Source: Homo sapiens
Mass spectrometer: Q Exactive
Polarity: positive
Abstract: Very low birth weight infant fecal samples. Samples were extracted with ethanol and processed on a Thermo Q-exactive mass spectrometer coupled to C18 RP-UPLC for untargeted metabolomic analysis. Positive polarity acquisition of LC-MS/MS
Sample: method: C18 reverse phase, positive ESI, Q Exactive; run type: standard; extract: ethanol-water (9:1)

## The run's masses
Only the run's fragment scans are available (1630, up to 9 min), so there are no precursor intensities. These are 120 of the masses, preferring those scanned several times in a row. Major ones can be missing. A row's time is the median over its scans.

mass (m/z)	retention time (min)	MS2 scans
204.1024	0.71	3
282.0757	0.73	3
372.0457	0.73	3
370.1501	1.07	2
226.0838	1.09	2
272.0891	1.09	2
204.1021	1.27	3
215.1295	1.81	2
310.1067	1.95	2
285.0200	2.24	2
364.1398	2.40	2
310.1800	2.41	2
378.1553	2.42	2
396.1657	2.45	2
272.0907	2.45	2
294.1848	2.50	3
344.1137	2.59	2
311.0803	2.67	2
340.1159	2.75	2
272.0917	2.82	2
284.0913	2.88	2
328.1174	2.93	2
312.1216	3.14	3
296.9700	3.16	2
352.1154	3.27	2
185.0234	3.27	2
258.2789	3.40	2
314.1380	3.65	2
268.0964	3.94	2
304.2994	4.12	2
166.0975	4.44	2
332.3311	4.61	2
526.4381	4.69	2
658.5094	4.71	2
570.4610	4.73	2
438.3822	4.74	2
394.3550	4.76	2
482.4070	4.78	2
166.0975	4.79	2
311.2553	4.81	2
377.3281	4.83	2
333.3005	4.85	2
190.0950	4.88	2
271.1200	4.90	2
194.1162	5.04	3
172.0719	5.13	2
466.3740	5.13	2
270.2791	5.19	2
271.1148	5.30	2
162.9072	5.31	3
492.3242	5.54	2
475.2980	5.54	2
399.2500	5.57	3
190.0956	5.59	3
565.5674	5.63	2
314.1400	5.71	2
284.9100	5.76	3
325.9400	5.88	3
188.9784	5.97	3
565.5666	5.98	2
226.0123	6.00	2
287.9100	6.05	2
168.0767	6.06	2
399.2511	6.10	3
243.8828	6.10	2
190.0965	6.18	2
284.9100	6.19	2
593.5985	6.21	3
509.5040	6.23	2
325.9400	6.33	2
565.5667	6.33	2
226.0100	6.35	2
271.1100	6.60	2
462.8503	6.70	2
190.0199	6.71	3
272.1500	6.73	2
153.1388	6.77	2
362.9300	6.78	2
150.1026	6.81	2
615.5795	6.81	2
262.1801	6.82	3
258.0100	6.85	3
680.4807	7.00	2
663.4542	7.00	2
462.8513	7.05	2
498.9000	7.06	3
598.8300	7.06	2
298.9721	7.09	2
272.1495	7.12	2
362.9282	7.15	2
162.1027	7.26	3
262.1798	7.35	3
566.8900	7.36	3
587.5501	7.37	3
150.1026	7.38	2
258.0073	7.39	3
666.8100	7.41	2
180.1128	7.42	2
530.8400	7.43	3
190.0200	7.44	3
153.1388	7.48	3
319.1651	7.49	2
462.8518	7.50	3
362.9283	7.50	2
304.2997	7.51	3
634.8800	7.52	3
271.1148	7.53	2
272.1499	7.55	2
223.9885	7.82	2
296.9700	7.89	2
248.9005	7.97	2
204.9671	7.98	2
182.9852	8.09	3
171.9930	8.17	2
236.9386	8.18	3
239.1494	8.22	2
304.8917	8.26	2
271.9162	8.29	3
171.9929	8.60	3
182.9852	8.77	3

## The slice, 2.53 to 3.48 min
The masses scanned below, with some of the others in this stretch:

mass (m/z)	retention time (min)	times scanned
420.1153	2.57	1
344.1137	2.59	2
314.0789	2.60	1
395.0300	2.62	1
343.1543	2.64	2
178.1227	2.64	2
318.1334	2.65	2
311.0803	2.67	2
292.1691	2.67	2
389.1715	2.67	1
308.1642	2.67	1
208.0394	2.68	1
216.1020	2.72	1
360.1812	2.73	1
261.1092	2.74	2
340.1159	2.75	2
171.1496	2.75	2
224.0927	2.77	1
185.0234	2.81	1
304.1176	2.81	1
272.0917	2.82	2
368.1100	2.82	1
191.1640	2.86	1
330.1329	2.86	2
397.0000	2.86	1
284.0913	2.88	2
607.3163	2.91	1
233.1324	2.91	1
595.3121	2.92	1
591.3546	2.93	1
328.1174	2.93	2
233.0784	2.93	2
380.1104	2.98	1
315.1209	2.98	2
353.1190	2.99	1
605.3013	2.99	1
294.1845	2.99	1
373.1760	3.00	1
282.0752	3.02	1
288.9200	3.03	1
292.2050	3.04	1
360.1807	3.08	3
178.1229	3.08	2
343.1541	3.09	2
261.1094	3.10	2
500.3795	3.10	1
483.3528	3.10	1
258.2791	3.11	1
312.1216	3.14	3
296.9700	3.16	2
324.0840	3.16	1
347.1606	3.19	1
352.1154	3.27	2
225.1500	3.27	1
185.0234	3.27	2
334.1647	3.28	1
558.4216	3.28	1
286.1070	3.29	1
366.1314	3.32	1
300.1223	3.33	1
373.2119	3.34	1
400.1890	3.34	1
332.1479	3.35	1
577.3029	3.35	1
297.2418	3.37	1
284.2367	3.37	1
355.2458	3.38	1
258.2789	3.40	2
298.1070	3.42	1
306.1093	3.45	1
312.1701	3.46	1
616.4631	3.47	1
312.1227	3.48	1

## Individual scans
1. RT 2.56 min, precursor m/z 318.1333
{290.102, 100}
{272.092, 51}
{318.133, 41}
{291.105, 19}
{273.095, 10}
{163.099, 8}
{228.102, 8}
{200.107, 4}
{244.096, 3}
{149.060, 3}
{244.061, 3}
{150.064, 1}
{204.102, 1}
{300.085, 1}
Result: Ion C17H20NO5+, likely [M+H]+ of C17H19NO5; structure open.
Peak assignments:
  318.133 = C17H20NO5+ precursor
  290.102 = C15H16NO5+
  272.092 = C15H14NO4+
  228.102 = C14H14NO2+
  200.107 = C13H14NO+

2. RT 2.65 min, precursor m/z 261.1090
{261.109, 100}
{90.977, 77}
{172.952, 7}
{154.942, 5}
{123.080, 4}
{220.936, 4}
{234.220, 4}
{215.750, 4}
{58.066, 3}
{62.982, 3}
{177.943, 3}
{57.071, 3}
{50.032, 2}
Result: Likely inorganic or metal-containing ion.

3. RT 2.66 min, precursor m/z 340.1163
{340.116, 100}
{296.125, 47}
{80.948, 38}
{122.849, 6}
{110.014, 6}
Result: Ion C17H19NNaO5+, likely [M+Na]+ of C17H19NO5; structure open. Another ion of the same compound would help confirm this.
Peak assignments:
  340.116 = C17H19NNaO5+ precursor
  296.125 = C16H19NNaO3+

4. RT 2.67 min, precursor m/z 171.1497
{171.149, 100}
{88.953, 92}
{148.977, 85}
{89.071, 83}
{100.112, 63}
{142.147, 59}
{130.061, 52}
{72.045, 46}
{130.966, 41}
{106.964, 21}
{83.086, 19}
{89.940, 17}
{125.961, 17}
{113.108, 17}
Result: Ion C9H19N2O+, likely [M+H]+ of C9H18N2O; structure open.

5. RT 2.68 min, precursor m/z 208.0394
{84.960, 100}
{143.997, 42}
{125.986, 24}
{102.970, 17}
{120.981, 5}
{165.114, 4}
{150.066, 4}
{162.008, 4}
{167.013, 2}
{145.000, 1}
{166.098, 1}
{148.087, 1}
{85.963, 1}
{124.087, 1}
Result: Likely calcium adduct ion: CaC7H10N3O2+.

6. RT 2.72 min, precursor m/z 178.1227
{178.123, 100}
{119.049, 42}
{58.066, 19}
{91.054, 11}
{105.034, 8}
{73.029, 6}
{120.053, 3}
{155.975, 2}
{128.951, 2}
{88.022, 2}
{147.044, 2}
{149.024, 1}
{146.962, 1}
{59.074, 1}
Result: Ion C11H16NO+, likely [M]+ of C11H16NO; structure open.
Peak assignments:
  178.123 = C11H16NO+ precursor
  119.049 = C8H7O+
  105.034 = C7H5O+
  91.054 = C7H7+
  58.066 = C3H8N+
Chance of each structure for C11H16NO [M]+:
  trimethyl(phenacyl)azanium, C[N+](C)(C)CC(=O)c1ccccc1, p=0.53
  something else, p=0.47

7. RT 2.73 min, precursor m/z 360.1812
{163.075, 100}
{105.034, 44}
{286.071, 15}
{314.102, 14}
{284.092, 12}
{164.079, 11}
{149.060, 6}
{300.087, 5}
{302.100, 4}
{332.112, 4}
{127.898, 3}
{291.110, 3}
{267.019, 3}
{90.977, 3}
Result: Ion C20H26NO5+, likely [M+NH4]+ of C20H22O5; structure open. Likely class: Benzene and substituted derivatives. This scan alone may not settle the call.
Peak assignments:
  302.100 = C16H16NO5+
  163.075 = C10H11O2+
  149.060 = C9H9O2+
  105.034 = C7H5O+
Chance of each structure for C20H22O5 [M+NH4]+:
  Di(propylene glycol) dibenzoate, CC(COCC(C)OC(=O)c1ccccc1)OC(=O)c1ccccc1, p=0.27
  2-(2-benzoyloxypropoxy)propyl benzoate, CC(COC(=O)c1ccccc1)OCC(C)OC(=O)c1ccccc1, p=0.11
  3-(3-benzoyloxypropoxy)propyl benzoate, O=C(OCCCOCCCOC(=O)c1ccccc1)c1ccccc1, p=0.07
  2-(1-benzoyloxypropan-2-yloxy)propyl benzoate, CC(COC(=O)c1ccccc1)OC(C)COC(=O)c1ccccc1, p=0.06
  something else, p=0.49

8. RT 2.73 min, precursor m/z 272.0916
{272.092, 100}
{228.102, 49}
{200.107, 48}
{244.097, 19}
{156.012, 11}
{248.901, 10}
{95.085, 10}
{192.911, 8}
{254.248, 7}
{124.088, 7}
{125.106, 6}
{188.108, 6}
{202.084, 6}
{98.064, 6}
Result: Best ion formula, uncertain: C15H14NO4+.
Peak assignments:
  272.092 = C15H14NO4+ precursor
  244.097 = C14H14NO3+
  228.102 = C14H14NO2+
  200.107 = C13H14NO+
  188.108 = C12H14NO+

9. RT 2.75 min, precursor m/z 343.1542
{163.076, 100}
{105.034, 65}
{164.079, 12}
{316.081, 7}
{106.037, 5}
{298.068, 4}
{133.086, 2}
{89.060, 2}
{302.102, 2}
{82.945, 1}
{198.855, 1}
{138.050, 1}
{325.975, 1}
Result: Tentatively Di(propylene glycol) dibenzoate, CC(COCC(C)OC(=O)c1ccccc1)OC(=O)c1ccccc1 (C20H22O5, [M+H]+). Likely class: Benzene and substituted derivatives.
Peak assignments:
  163.076 = C10H11O2+
  105.034 = C7H5O+
Chance of each structure for C20H22O5 [M+H]+:
  Di(propylene glycol) dibenzoate, CC(COCC(C)OC(=O)c1ccccc1)OC(=O)c1ccccc1, p=0.61
  2-(2-benzoyloxypropoxy)propyl benzoate, CC(COC(=O)c1ccccc1)OCC(C)OC(=O)c1ccccc1, p=0.11
  3-(3-benzoyloxypropoxy)propyl benzoate, O=C(OCCCOCCCOC(=O)c1ccccc1)c1ccccc1, p=0.10
  2-(1-benzoyloxypropan-2-yloxy)propyl benzoate, CC(COC(=O)c1ccccc1)OC(C)COC(=O)c1ccccc1, p=0.09
  something else, p=0.09

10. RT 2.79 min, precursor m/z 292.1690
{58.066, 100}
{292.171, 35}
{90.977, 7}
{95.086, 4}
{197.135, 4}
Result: Ion C20H22NO+, likely [M+H]+ of C20H21NO; structure open. This scan alone may not settle the call.
Peak assignments:
  292.171 = C20H22NO+ precursor
  58.066 = C3H8N+
Chance of each structure for C20H21NO [M+H]+:
  Cotriptyline, CN(C)CC(=O)C=C1c2ccccc2CCc2ccccc21, p=0.35
  something else, p=0.65

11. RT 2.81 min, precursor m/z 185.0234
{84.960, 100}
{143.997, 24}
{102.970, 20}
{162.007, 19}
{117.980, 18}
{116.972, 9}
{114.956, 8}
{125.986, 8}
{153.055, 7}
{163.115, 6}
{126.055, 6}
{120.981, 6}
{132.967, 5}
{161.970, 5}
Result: Likely calcium adduct ion: CaC5H9N2O3+.

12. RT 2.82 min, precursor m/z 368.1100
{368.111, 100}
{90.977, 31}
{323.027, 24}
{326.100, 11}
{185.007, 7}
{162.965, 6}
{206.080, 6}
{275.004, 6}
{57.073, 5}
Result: The ion is C18H19NNaO6+. Another ion of the same compound would help confirm this.

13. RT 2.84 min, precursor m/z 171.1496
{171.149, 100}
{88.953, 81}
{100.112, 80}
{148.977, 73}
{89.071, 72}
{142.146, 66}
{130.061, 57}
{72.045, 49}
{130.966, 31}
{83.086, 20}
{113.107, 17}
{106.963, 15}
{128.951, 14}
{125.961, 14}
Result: Ion C9H19N2O+, likely [M+H]+ of C9H18N2O; structure open.
Peak assignments:
  171.149 = C9H19N2O+ precursor
  113.107 = C6H13N2+
  100.112 = C6H14N+
  89.071 = C3H9N2O+
  83.086 = C6H11+
  72.045 = C3H6NO+
Chance of each structure for C9H18N2O [M+H]+:
  3-Cyclohexyl-1,1-dimethylurea, CN(C)C(=O)NC1CCCCC1, p=0.32
  1-Cyclohexyl-3-ethylurea, CCNC(=O)NC1CCCCC1, p=0.04
  something else, p=0.64

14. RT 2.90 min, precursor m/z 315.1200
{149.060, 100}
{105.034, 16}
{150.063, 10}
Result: [M+H]+ of C18H18O5, probably Diethylene glycol dibenzoate, O=C(OCCOCCOC(=O)c1ccccc1)c1ccccc1. This scan alone may not settle the call.
Peak assignments:
  149.060 = C9H9O2+
  105.034 = C7H5O+ benzoyl
Chance of each structure for C18H18O5 [M+H]+:
  Diethylene glycol dibenzoate, O=C(OCCOCCOC(=O)c1ccccc1)c1ccccc1, p=0.80
  something else, p=0.20

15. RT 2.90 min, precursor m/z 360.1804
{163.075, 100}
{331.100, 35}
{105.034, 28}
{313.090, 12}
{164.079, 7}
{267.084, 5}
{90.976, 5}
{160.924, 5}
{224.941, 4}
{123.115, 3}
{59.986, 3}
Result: Ion C20H26NO5+, likely [M+NH4]+ of C20H22O5; structure open. Likely class: Benzene and substituted derivatives. This scan alone may not settle the call.
Peak assignments:
  163.075 = C10H11O2+
  105.034 = C7H5O+
Chance of each structure for C20H22O5 [M+NH4]+:
  Di(propylene glycol) dibenzoate, CC(COCC(C)OC(=O)c1ccccc1)OC(=O)c1ccccc1, p=0.25
  2-(2-benzoyloxypropoxy)propyl benzoate, CC(COC(=O)c1ccccc1)OCC(C)OC(=O)c1ccccc1, p=0.11
  3-(3-benzoyloxypropoxy)propyl benzoate, O=C(OCCCOCCCOC(=O)c1ccccc1)c1ccccc1, p=0.08
  2-(1-benzoyloxypropan-2-yloxy)propyl benzoate, CC(COC(=O)c1ccccc1)OC(C)COC(=O)c1ccccc1, p=0.04
  something else, p=0.52

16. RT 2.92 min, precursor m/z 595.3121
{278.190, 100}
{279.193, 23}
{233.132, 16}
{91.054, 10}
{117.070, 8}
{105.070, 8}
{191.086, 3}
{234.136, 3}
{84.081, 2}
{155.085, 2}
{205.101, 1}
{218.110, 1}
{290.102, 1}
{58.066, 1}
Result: Low-mass fragments fit 117.070 C9H9+, 105.070 C8H9+, 91.054 C7H7+.

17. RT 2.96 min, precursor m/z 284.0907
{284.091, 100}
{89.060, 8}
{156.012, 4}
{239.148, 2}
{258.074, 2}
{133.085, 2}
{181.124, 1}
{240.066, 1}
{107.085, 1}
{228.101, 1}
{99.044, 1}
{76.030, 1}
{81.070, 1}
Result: Low-mass fragments fit 89.060 C4H9O2+, 81.070 C6H9+. Often a marker: 89.060 (polyethylene glycol unit); isomers are possible.

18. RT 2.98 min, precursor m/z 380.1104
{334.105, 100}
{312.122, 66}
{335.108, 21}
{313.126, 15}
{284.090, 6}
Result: The ion is C19H19NNaO6+. Another ion of the same compound would help confirm this.
Peak assignments:
  334.105 = C18H17NNaO4+

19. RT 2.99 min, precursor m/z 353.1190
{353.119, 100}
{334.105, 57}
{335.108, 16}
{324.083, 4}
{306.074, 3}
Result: The ion is C18H19NNaO5+. The selected precursor is its M+1 isotope peak.

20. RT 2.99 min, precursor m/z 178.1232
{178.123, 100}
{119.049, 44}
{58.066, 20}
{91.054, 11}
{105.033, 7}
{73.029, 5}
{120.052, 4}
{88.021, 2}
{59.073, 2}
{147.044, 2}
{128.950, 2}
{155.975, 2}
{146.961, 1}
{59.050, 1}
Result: Ion C11H16NO+, likely [M]+ of C11H16NO; structure open.
Peak assignments:
  178.123 = C11H16NO+ precursor
  119.049 = C8H7O+
  105.033 = C7H5O+
  91.054 = C7H7+
  58.066 = C3H8N+
Chance of each structure for C11H16NO [M]+:
  trimethyl(phenacyl)azanium, C[N+](C)(C)CC(=O)c1ccccc1, p=0.52
  something else, p=0.48

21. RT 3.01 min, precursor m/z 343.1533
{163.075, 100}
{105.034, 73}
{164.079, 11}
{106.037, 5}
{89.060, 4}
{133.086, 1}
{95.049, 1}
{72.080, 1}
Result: Tentatively Di(propylene glycol) dibenzoate, CC(COCC(C)OC(=O)c1ccccc1)OC(=O)c1ccccc1 (C20H22O5, [M+H]+). Likely class: Benzene and substituted derivatives.
Peak assignments:
  163.075 = C10H11O2+
  105.034 = C7H5O+
Chance of each structure for C20H22O5 [M+H]+:
  Di(propylene glycol) dibenzoate, CC(COCC(C)OC(=O)c1ccccc1)OC(=O)c1ccccc1, p=0.61
  2-(2-benzoyloxypropoxy)propyl benzoate, CC(COC(=O)c1ccccc1)OCC(C)OC(=O)c1ccccc1, p=0.11
  3-(3-benzoyloxypropoxy)propyl benzoate, O=C(OCCCOCCCOC(=O)c1ccccc1)c1ccccc1, p=0.10
  2-(1-benzoyloxypropan-2-yloxy)propyl benzoate, CC(COC(=O)c1ccccc1)OC(C)COC(=O)c1ccccc1, p=0.09
  something else, p=0.09

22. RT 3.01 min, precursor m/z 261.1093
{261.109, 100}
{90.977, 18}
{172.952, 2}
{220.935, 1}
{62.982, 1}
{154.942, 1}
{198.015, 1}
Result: The ion is C13H18NaO4+. Another ion of the same compound would help confirm this.

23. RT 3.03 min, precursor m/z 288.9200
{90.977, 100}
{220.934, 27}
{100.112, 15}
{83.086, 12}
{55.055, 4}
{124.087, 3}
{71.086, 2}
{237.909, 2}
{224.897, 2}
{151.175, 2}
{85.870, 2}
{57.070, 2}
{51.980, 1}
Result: Likely inorganic or metal-containing ion. This scan alone may not settle the call.

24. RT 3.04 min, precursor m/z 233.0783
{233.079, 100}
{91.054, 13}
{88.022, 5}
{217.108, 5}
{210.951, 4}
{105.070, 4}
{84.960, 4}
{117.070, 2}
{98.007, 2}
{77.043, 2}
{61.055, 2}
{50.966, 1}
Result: Ion C11H14NaO4+, likely [M+Na]+ of C11H14O4; structure open.

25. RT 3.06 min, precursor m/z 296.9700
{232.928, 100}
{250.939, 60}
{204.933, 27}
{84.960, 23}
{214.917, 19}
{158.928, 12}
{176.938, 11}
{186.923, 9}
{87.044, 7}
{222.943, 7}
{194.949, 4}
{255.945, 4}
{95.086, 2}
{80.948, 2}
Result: Likely inorganic or metal-containing ion.

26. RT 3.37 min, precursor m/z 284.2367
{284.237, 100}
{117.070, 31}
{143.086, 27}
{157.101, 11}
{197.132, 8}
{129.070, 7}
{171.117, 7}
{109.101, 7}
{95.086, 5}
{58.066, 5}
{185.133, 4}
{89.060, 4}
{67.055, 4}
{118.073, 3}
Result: Ion C20H30N+, likely [M+H]+ of C20H29N; structure open.
Peak assignments:
  284.237 = C20H30N+ precursor
  197.132 = C15H17+
  185.133 = C14H17+
  171.117 = C13H15+
  157.101 = C12H13+
  143.086 = C11H11+
  129.070 = C10H9+
  117.070 = C9H9+
  109.101 = C8H13+
  95.086 = C7H11+
  67.055 = C5H7+
  58.066 = C3H8N+
Chance of each structure for C20H29N [M+H]+:
  CN(C)CCC=C1c2ccccc2CCC2CCCCC12, p=0.28
  something else, p=0.72

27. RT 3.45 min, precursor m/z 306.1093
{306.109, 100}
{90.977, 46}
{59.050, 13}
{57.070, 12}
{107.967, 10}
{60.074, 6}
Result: C15H17FN3OS+ fits the precursor's mass; [M+H]+ of C15H16FN3OS. Structure not assigned.
Peak assignments:
  306.109 = C15H17FN3OS+ precursor
  59.050 = C3H7O+
  57.070 = C4H9+

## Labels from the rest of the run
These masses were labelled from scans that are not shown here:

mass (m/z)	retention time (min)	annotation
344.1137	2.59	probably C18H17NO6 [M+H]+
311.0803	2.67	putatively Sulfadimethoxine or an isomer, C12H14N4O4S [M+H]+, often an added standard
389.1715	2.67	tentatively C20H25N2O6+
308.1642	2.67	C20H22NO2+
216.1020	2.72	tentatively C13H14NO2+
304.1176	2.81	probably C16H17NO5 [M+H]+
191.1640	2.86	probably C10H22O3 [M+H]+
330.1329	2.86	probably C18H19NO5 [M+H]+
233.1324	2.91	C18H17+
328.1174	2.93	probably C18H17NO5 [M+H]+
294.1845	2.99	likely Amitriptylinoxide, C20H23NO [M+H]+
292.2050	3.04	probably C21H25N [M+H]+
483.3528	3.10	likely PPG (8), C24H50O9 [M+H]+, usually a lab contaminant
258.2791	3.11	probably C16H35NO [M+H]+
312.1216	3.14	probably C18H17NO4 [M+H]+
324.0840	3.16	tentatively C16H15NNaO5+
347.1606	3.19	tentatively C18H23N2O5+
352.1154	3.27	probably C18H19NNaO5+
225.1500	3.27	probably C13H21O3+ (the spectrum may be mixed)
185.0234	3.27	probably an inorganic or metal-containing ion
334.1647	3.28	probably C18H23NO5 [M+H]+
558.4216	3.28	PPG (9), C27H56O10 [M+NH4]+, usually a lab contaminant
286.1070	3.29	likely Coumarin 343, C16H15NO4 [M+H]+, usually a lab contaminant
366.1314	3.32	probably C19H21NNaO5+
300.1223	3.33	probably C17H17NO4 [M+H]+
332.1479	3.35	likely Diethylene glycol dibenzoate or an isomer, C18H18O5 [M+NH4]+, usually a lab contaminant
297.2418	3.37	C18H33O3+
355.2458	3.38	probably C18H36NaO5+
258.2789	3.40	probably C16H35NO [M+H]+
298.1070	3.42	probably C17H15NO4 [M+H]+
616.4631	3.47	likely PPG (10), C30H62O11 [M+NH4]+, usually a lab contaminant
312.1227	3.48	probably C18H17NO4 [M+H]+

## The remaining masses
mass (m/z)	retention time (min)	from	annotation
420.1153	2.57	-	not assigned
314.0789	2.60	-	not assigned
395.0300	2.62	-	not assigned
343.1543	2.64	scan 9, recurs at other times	tentatively Di(propylene glycol) dibenzoate, C20H22O5 [M+H]+, usually a lab contaminant (perhaps background, or a peak's tail)
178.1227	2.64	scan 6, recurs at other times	probably C11H16NO [M]+ (perhaps background, or a peak's tail)
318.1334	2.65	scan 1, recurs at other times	probably C17H19NO5 [M+H]+ (perhaps background, or a peak's tail)
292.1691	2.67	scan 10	probably C20H21NO [M+H]+
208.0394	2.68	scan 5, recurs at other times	probably a calcium adduct ion (perhaps background, or a peak's tail)
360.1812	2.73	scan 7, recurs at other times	probably C20H22O5 [M+NH4]+ (perhaps background, or a peak's tail)
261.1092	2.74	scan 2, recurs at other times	probably an inorganic or metal-containing ion (perhaps background, or a peak's tail)
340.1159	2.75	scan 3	probably C17H19NO5 [M+Na]+
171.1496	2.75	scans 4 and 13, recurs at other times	probably C9H18N2O [M+H]+ (perhaps background, or a peak's tail)
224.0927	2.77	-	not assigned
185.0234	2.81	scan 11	probably a calcium adduct ion
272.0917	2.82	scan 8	tentatively C15H14NO4+
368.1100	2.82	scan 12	probably C18H19NNaO6+
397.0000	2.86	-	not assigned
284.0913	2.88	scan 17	not assigned
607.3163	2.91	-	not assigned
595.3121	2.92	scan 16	not assigned
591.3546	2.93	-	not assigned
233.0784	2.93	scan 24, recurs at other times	probably C11H14O4 [M+Na]+ (perhaps background, or a peak's tail)
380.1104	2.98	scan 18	probably C19H19NNaO6+
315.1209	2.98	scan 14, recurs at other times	likely Diethylene glycol dibenzoate, C18H18O5 [M+H]+, usually a lab contaminant (perhaps background, or a peak's tail)
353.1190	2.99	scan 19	perhaps an isotope peak of C18H19NNaO5+
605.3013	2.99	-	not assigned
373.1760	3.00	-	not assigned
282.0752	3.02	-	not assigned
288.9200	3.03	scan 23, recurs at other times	probably an inorganic or metal-containing ion (perhaps background, or a peak's tail)
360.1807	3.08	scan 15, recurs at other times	probably C20H22O5 [M+NH4]+ (perhaps background, or a peak's tail)
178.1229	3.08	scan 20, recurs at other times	probably C11H16NO [M]+ (perhaps background, or a peak's tail)
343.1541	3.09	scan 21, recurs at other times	tentatively Di(propylene glycol) dibenzoate, C20H22O5 [M+H]+, usually a lab contaminant (perhaps background, or a peak's tail)
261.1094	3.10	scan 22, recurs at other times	probably C13H18NaO4+ (perhaps background, or a peak's tail)
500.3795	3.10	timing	probably [M+NH4]+ of the molecule that gives 483.3528 (likely PPG (8)), usually a lab contaminant
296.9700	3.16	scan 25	probably an inorganic or metal-containing ion
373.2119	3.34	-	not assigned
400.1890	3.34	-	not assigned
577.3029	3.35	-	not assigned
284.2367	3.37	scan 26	probably C20H29N [M+H]+
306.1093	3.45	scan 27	probably C15H16FN3OS [M+H]+
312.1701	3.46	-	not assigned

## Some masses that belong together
- At 3.10 min, 2 masses probably come from one molecule, likely PPG (8) (C24H50O9), usually a lab contaminant: 483.3528 [M+H]+ and 500.3795 [M+NH4]+.